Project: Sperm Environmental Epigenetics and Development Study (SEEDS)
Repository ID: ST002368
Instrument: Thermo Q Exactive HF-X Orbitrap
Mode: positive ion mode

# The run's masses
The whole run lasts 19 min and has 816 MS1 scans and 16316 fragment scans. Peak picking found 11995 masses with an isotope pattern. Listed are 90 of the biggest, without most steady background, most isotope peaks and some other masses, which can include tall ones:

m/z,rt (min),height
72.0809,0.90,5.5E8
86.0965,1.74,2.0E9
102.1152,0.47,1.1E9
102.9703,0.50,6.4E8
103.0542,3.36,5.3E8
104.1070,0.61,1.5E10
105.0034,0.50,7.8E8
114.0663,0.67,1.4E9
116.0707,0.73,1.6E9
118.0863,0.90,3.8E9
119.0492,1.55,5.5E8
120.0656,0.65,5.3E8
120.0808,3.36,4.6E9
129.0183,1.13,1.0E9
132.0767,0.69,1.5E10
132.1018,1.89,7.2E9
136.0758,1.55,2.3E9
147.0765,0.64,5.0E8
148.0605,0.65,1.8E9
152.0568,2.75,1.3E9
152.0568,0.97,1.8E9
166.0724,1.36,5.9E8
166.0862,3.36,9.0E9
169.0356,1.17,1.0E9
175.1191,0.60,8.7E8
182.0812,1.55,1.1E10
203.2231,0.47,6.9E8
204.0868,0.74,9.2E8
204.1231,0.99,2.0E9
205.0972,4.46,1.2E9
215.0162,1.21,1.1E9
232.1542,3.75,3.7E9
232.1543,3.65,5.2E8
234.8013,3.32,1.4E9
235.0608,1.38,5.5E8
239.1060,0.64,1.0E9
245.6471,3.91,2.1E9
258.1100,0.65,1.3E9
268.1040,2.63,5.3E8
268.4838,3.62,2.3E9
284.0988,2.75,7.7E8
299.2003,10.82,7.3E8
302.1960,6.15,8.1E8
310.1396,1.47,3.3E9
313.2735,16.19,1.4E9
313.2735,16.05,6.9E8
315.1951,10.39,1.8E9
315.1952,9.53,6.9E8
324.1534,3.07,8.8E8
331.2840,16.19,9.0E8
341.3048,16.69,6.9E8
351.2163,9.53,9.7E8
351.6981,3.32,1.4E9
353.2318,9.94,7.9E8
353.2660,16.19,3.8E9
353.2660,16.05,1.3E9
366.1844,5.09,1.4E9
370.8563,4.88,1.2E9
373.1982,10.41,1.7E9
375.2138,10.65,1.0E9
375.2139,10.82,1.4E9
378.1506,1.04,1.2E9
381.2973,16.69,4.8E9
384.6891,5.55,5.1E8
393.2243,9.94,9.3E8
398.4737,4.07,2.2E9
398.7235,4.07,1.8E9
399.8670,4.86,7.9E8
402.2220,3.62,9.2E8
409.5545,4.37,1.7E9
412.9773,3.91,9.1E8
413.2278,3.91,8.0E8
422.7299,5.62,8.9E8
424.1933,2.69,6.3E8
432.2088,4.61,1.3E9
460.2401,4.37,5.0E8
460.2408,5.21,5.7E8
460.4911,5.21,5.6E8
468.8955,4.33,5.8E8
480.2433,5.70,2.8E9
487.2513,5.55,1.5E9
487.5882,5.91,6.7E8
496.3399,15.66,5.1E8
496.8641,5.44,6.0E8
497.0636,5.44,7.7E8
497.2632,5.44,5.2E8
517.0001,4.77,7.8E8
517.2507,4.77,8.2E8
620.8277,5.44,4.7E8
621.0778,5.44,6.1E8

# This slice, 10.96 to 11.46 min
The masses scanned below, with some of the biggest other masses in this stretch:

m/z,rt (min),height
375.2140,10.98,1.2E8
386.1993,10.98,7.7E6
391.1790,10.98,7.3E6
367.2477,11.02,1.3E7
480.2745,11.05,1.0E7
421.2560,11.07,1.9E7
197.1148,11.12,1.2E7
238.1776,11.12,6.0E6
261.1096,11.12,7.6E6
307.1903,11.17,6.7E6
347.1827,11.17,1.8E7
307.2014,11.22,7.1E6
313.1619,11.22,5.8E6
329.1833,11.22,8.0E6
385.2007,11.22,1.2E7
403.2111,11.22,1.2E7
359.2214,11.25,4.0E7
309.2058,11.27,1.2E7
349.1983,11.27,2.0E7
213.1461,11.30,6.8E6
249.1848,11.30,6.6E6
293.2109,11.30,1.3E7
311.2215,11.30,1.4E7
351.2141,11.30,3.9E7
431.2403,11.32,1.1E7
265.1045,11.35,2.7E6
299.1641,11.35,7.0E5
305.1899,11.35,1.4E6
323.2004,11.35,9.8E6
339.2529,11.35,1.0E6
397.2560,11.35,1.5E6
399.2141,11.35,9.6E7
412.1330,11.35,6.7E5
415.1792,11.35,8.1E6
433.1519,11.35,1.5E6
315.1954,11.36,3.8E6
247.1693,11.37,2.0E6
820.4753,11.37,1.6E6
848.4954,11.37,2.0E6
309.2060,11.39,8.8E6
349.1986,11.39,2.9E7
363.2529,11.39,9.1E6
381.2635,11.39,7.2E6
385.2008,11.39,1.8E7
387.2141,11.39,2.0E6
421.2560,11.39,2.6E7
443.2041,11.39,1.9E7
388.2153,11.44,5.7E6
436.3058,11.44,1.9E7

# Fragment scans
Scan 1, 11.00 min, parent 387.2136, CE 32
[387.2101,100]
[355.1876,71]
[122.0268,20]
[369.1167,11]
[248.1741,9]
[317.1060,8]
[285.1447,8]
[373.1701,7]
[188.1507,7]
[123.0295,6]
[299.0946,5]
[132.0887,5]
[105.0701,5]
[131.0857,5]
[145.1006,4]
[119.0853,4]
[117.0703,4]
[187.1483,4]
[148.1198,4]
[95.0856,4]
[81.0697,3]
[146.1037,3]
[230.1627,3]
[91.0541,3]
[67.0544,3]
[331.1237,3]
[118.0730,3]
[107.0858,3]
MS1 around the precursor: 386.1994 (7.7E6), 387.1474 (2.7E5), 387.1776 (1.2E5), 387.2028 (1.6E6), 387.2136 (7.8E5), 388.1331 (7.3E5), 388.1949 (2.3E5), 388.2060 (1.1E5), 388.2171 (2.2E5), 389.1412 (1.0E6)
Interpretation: Precursor loses CH4O to 355.1876. By mass alone: 131.0857 C10H11+, 119.0853 C9H11+, 117.0703 C9H9+, 105.0701 C8H9+, 95.0856 C7H11+. The spectrum may be mixed.

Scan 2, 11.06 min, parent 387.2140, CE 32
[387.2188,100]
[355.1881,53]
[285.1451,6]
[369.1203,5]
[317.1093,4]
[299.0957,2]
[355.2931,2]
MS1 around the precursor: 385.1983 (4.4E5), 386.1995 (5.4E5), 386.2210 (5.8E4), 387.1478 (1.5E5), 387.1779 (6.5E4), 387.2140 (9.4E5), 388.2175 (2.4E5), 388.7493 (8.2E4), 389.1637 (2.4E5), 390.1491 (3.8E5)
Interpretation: Precursor loses CH4O to 355.1881.

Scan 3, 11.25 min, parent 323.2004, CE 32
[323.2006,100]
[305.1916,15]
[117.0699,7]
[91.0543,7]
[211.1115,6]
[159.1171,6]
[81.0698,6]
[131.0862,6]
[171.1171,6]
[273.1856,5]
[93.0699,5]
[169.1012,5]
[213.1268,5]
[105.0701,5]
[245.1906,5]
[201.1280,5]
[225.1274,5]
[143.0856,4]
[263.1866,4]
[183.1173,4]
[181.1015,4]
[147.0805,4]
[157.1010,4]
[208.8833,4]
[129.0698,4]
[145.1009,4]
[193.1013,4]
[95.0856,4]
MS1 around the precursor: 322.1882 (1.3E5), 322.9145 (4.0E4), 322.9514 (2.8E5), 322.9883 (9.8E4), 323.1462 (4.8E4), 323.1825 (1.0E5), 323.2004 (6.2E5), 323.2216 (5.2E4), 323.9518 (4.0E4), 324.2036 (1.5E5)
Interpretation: Composition C22H27O2+; not identified further.
Peak assignments:
m/z 81.0698 C6H9+
m/z 91.0543 C7H7+
m/z 93.0699 C7H9+
m/z 95.0856 C7H11+
m/z 105.0701 C8H9+
m/z 117.0699 C9H9+
m/z 129.0698 C10H9+
m/z 131.0862 C10H11+
m/z 143.0856 C11H11+
m/z 145.1009 C11H13+
m/z 147.0805 C10H11O+
m/z 157.1010 C12H13+
m/z 159.1171 C12H15+
m/z 169.1012 C13H13+
m/z 171.1171 C13H15+
m/z 181.1015 C14H13+
m/z 183.1173 C14H15+
m/z 193.1013 C15H13+
m/z 201.1280 C14H17O+
m/z 211.1115 C15H15O+
m/z 213.1268 C15H17O+
m/z 225.1274 C16H17O+ (loss of C6H10O)
m/z 273.1856 C18H25O2+ (loss of C4H2)
m/z 323.2006 C22H27O2+ (precursor)

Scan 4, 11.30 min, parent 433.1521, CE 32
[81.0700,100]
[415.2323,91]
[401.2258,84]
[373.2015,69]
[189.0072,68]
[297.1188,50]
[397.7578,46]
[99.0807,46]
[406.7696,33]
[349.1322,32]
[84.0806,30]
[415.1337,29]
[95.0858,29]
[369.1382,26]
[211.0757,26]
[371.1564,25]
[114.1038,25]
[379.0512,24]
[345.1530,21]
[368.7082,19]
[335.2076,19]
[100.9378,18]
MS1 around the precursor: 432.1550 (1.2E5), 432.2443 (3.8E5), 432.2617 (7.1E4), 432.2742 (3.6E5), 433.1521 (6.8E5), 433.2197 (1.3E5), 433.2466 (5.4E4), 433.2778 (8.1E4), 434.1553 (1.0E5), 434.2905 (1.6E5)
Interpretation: By mass alone: 99.0807 C6H11O+, 95.0858 C7H11+, 84.0806 C5H10N+, 81.0700 C6H9+.

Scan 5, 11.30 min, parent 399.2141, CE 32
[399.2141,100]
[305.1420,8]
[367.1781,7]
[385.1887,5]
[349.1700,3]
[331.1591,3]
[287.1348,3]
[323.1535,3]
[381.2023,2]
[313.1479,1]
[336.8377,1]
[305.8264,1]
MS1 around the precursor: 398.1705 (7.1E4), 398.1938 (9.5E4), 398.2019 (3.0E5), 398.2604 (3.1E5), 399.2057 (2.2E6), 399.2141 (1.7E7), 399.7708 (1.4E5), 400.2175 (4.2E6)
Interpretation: Ion formula probably C22H32NaO5+. A better scan would help confirm this.

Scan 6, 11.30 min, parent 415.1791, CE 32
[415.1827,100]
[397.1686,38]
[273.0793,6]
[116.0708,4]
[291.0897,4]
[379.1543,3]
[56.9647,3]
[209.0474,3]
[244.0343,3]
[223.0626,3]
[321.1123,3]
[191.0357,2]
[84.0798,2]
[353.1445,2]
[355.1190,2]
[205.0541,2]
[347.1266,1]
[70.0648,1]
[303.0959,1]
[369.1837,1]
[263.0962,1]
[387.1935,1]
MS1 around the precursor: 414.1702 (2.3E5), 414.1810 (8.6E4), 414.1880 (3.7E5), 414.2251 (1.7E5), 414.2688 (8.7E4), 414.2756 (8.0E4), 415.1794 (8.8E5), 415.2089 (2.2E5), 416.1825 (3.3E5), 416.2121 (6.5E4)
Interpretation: Likely metal adduct ion.

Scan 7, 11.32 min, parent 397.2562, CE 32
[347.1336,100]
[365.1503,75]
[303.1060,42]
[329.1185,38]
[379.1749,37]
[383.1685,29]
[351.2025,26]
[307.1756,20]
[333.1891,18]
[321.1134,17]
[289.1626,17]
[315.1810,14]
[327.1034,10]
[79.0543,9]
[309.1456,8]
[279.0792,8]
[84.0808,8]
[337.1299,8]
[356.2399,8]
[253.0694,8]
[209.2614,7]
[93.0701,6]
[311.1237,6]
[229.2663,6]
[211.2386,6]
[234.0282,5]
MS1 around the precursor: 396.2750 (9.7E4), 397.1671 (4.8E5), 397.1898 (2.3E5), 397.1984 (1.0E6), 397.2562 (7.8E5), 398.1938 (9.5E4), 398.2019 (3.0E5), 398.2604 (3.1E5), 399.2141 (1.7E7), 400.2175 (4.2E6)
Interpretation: By mass alone: 93.0701 C7H9+, 84.0808 C5H10N+, 79.0543 C6H7+. The spectrum may be mixed.

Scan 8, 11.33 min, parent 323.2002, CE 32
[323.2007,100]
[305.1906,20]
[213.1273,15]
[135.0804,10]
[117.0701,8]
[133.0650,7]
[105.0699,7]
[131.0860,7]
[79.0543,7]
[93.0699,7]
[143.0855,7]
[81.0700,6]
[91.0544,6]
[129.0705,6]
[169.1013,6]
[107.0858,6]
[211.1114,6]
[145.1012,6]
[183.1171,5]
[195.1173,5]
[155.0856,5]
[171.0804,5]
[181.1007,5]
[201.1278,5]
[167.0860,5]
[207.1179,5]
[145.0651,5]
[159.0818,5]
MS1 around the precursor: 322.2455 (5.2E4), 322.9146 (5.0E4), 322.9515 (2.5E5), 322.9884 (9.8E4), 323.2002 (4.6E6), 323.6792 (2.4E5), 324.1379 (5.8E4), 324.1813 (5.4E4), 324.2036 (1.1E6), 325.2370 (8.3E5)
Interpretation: Composition C22H27O2+; not identified further.
Peak assignments:
m/z 79.0543 C6H7+
m/z 81.0700 C6H9+
m/z 91.0544 C7H7+
m/z 93.0699 C7H9+
m/z 105.0699 C8H9+
m/z 107.0858 C8H11+
m/z 117.0701 C9H9+
m/z 129.0705 C10H9+
m/z 131.0860 C10H11+
m/z 133.0650 C9H9O+
m/z 135.0804 C9H11O+
m/z 143.0855 C11H11+
m/z 145.0651 C10H9O+
m/z 145.1012 C11H13+
m/z 155.0856 C12H11+
m/z 167.0860 C13H11+
m/z 169.1013 C13H13+
m/z 171.0804 C12H11O+
m/z 181.1007 C14H13+
m/z 183.1171 C14H15+
m/z 195.1173 C15H15+
m/z 201.1278 C14H17O+
m/z 207.1179 C16H15+
m/z 211.1114 C15H15O+
m/z 213.1273 C15H17O+
m/z 305.1906 C22H25O+ (loss of H2O)
m/z 323.2007 C22H27O2+ (precursor)

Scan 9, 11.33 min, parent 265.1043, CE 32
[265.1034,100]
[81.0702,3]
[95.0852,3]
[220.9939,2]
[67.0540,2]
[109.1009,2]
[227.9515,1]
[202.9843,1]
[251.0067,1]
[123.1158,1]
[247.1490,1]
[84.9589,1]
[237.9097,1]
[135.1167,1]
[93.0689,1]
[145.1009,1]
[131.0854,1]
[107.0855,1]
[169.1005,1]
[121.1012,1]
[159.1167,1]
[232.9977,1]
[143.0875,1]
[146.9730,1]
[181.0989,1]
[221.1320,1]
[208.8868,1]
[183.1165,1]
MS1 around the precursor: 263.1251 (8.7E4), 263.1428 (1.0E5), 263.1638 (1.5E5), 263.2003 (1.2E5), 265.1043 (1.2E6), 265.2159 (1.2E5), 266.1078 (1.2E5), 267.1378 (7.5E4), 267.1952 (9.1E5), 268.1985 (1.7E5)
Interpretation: Ion formula probably C12H18NaO5+. A better scan would help confirm this.

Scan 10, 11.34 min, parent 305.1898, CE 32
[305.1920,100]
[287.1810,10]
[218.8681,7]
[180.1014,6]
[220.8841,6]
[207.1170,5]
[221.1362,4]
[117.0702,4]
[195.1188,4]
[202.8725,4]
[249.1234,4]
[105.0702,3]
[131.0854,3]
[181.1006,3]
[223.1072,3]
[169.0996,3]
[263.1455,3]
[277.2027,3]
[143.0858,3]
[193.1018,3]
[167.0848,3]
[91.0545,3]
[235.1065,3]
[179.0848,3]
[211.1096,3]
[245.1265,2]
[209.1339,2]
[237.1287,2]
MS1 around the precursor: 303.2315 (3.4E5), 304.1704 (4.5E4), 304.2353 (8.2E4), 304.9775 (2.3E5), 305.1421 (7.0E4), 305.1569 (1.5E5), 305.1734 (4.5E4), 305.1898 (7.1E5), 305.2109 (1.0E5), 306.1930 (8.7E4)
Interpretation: Appears at about the same time as scan 8, whose fragments include this mass, so it may be a piece broken off in the ion source. Going by this scan only: Ion formula probably C22H25O+. May be an in-source fragment.

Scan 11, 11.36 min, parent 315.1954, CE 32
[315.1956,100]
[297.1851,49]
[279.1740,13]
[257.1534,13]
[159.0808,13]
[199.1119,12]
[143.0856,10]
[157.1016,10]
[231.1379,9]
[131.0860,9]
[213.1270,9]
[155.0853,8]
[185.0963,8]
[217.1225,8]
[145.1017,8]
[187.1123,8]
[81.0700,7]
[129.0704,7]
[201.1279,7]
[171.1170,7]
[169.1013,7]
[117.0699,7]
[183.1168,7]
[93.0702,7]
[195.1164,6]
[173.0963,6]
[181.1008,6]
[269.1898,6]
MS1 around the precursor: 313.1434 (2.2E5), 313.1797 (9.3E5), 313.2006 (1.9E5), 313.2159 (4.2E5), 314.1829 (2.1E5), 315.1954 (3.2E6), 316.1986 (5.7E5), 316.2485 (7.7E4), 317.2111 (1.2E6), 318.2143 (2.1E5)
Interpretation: Composition C20H27O3+; not identified further.
Peak assignments:
m/z 81.0700 C6H9+
m/z 93.0702 C7H9+
m/z 117.0699 C9H9+
m/z 129.0704 C10H9+
m/z 131.0860 C10H11+
m/z 143.0856 C11H11+
m/z 145.1017 C11H13+
m/z 155.0853 C12H11+
m/z 157.1016 C12H13+
m/z 159.0808 C11H11O+
m/z 169.1013 C13H13+
m/z 171.1170 C13H15+
m/z 173.0963 C12H13O+
m/z 181.1008 C14H13+
m/z 183.1168 C14H15+
m/z 185.0963 C13H13O+
m/z 187.1123 C13H15O+
m/z 195.1164 C15H15+
m/z 199.1119 C14H15O+
m/z 201.1279 C14H17O+
m/z 213.1270 C15H17O+
m/z 217.1225 C14H17O2+ (loss of C6H10O)
m/z 231.1379 C15H19O2+ (loss of C5H8O)
m/z 257.1534 C17H21O2+ (loss of C3H6O)
m/z 269.1898 C19H25O+ (loss of CH2O2)
m/z 279.1740 C20H23O+ (loss of 2 H2O)
m/z 297.1851 C20H25O2+ (loss of H2O)
m/z 315.1956 C20H27O3+ (precursor)

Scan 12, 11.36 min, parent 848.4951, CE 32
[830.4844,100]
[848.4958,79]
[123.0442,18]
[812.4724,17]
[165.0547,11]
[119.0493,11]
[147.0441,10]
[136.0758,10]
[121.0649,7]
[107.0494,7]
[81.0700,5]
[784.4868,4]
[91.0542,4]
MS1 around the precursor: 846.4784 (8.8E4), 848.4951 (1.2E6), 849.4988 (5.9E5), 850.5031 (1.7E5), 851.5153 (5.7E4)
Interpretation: Precursor loses H2O to 830.4844. By mass alone: 136.0758 C8H10NO+, 123.0442 C7H7O2+, 121.0649 C8H9O+, 107.0494 C7H7O+, 81.0700 C6H9+.

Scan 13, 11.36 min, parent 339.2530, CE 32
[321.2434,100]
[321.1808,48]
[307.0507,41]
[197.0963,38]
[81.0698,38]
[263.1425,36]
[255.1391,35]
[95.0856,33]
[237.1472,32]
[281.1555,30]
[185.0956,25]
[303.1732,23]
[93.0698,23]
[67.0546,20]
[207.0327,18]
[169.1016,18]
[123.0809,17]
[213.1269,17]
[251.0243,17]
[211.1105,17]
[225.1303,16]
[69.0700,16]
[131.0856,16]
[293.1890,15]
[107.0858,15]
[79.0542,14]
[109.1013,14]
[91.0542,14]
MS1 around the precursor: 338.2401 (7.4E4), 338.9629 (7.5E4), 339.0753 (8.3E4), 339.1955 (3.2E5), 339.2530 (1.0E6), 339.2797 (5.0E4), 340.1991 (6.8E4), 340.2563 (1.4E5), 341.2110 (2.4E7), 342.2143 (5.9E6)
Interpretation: Composition C20H35O4+; not identified further.
Peak assignments:
m/z 67.0546 C5H7+
m/z 69.0700 C5H9+
m/z 79.0542 C6H7+
m/z 81.0698 C6H9+
m/z 91.0542 C7H7+
m/z 93.0698 C7H9+
m/z 95.0856 C7H11+
m/z 107.0858 C8H11+
m/z 109.1013 C8H13+
m/z 123.0809 C8H11O+
m/z 131.0856 C10H11+
m/z 169.1016 C13H13+
m/z 185.0956 C13H13O+
m/z 321.2434 C20H33O3+ (loss of H2O)

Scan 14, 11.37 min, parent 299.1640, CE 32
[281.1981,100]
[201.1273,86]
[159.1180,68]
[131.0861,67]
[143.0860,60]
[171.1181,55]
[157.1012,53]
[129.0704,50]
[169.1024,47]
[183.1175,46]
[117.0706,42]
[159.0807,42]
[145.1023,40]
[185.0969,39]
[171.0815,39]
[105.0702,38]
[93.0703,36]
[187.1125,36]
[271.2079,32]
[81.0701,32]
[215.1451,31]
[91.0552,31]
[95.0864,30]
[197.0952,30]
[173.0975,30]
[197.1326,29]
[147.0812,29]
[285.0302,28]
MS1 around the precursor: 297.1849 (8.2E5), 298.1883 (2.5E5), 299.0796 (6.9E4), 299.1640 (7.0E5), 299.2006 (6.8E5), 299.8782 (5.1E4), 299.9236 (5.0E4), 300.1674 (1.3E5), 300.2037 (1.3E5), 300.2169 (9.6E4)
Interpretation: Ion formula probably C19H23O3+. This spectrum alone may not be enough to confirm it. The spectrum may be mixed.
Peak assignments:
m/z 81.0701 C6H9+
m/z 91.0552 C7H7+
m/z 93.0703 C7H9+
m/z 95.0864 C7H11+
m/z 105.0702 C8H9+
m/z 117.0706 C9H9+
m/z 129.0704 C10H9+
m/z 131.0861 C10H11+
m/z 143.0860 C11H11+
m/z 145.1023 C11H13+
m/z 147.0812 C10H11O+
m/z 157.1012 C12H13+
m/z 159.0807 C11H11O+
m/z 171.0815 C12H11O+
m/z 183.1175 C14H15+
m/z 185.0969 C13H13O+
m/z 187.1125 C13H15O+
m/z 197.1326 C15H17+
m/z 201.1273 C14H17O+ (loss of C5H6O2)

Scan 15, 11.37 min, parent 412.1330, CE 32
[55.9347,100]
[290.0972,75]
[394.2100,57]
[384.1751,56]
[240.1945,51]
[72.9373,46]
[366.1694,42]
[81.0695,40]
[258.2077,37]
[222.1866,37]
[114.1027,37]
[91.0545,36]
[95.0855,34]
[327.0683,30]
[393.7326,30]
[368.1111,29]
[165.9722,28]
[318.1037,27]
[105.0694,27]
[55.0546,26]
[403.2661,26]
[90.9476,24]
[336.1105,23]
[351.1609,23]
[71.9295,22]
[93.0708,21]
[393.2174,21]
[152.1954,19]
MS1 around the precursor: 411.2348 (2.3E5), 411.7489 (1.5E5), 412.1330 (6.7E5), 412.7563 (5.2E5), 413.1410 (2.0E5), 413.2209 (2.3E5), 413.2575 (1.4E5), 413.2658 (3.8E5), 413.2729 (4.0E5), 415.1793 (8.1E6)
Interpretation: By mass alone: 114.1027 C5H12N3+, 105.0694 C8H9+, 95.0855 C7H11+, 91.0545 C7H7+, 81.0695 C6H9+, 55.0546 C4H7+. The spectrum may be mixed.

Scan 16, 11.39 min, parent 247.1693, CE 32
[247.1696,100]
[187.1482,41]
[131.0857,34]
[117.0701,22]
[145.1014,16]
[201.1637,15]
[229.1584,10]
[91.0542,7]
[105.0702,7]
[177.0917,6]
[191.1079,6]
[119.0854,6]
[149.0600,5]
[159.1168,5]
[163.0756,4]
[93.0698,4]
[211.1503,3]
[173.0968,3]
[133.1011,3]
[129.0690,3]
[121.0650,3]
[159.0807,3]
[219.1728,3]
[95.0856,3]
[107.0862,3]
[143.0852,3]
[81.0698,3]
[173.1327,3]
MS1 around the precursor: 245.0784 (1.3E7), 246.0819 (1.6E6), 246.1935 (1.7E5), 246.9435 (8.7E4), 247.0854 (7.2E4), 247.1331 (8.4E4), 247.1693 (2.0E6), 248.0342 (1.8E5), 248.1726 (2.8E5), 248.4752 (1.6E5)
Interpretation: Composition C16H23O2+; not identified further.
Peak assignments:
m/z 81.0698 C6H9+
m/z 91.0542 C7H7+
m/z 93.0698 C7H9+
m/z 95.0856 C7H11+
m/z 105.0702 C8H9+
m/z 107.0862 C8H11+
m/z 117.0701 C9H9+
m/z 119.0854 C9H11+
m/z 121.0650 C8H9O+
m/z 129.0690 C10H9+
m/z 131.0857 C10H11+
m/z 133.1011 C10H13+
m/z 143.0852 C11H11+
m/z 145.1014 C11H13+
m/z 149.0600 C9H9O2+ (loss of C7H14)
m/z 159.0807 C11H11O+ (loss of C5H12O)
m/z 159.1168 C12H15+ (loss of C4H8O2)
m/z 163.0756 C10H11O2+ (loss of C6H12)
m/z 173.0968 C12H13O+ (loss of C4H10O)
m/z 173.1327 C13H17+ (loss of C3H6O2)
m/z 177.0917 C11H13O2+ (loss of C5H10)
m/z 187.1482 C14H19+ (loss of C2H4O2)
m/z 201.1637 C15H21+ (loss of CH2O2)
m/z 229.1584 C16H21O+ (loss of H2O)
m/z 247.1696 C16H23O2+ (precursor)

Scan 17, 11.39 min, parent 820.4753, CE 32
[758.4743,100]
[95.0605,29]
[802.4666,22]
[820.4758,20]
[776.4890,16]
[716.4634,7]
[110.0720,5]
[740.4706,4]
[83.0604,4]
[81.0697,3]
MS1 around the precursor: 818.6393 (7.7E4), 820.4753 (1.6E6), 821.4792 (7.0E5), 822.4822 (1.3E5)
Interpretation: Ion formula probably C46H66N3O10+.
Peak assignments:
m/z 95.0605 C5H7N2+
m/z 110.0720 C5H8N3+
m/z 716.4634 C43H62N3O6+
m/z 758.4743 C45H64N3O7+ (loss of CH2O3)
m/z 802.4666 C46H64N3O9+ (loss of H2O)
m/z 820.4758 C46H66N3O10+ (precursor)

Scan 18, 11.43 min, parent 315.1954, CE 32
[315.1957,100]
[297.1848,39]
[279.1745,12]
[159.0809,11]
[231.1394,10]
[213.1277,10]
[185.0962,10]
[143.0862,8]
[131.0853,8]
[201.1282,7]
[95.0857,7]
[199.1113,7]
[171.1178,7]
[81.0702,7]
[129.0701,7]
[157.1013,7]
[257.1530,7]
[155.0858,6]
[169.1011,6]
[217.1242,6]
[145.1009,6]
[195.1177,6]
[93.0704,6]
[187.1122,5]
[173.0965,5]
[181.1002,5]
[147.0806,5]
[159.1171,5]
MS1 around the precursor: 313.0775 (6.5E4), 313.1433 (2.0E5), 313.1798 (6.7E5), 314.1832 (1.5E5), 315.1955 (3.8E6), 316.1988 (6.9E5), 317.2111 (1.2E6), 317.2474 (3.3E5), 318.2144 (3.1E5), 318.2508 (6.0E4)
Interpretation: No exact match. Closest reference: prostaglandin J2, CCCCCC(O)C=CC1=C(C=CCCCCC(=O)O)CCC1=O ([M+H-H2O]+ 317.2111), shifted by -2.0157 (-H2). That gives C20H27O3+. The scaffold is a hypothesis.
Peak assignments:
m/z 81.0702 C6H9+
m/z 93.0704 C7H9+
m/z 95.0857 C7H11+
m/z 129.0701 C10H9+
m/z 131.0853 C10H11+
m/z 143.0862 C11H11+
m/z 145.1009 C11H13+
m/z 147.0806 C10H11O+
m/z 155.0858 C12H11+
m/z 157.1013 C12H13+
m/z 159.0809 C11H11O+
m/z 169.1011 C13H13+
m/z 171.1178 C13H15+
m/z 173.0965 C12H13O+
m/z 185.0962 C13H13O+
m/z 187.1122 C13H15O+
m/z 195.1177 C15H15+
m/z 199.1113 C14H15O+
m/z 201.1282 C14H17O+
m/z 213.1277 C15H17O+
m/z 279.1745 C20H23O+ (loss of 2 H2O)
m/z 297.1848 C20H25O2+ (loss of H2O)
m/z 315.1957 C20H27O3+ (precursor)

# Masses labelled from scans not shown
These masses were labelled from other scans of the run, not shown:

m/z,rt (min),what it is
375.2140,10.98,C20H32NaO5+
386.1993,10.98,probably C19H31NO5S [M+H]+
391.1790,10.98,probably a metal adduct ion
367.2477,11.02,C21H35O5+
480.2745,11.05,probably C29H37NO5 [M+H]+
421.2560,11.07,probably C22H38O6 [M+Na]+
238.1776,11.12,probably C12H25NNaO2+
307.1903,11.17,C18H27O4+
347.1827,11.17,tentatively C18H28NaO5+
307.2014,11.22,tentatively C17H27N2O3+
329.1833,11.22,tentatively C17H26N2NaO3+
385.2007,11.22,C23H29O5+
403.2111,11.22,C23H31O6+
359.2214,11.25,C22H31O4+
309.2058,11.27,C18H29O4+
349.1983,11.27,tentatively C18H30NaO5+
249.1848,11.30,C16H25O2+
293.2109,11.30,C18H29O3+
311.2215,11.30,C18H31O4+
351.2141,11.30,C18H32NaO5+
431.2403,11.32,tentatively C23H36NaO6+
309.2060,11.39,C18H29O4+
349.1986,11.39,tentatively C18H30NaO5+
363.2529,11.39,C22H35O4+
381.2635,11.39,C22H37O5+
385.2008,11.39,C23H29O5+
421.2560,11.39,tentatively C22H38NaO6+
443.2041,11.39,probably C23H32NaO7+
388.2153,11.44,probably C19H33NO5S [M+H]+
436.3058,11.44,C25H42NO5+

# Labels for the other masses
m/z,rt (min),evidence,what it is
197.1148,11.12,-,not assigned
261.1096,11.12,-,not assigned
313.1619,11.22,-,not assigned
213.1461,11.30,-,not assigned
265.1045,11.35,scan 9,tentatively C12H18NaO5+
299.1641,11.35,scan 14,tentatively C19H23O3+ (the spectrum may be mixed)
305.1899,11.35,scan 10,tentatively C22H25O+
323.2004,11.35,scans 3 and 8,C22H27O2+
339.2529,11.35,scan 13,C20H35O4+
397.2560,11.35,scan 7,not assigned
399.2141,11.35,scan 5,tentatively C22H32NaO5+
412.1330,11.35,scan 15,not assigned
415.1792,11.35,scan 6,probably a metal adduct ion
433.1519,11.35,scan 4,not assigned
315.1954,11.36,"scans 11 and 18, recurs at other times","C20H27O3+ (perhaps background, or a peak's tail)"
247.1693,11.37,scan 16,C16H23O2+
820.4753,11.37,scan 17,tentatively C46H66N3O10+
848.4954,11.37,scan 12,not assigned
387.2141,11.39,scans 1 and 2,not assigned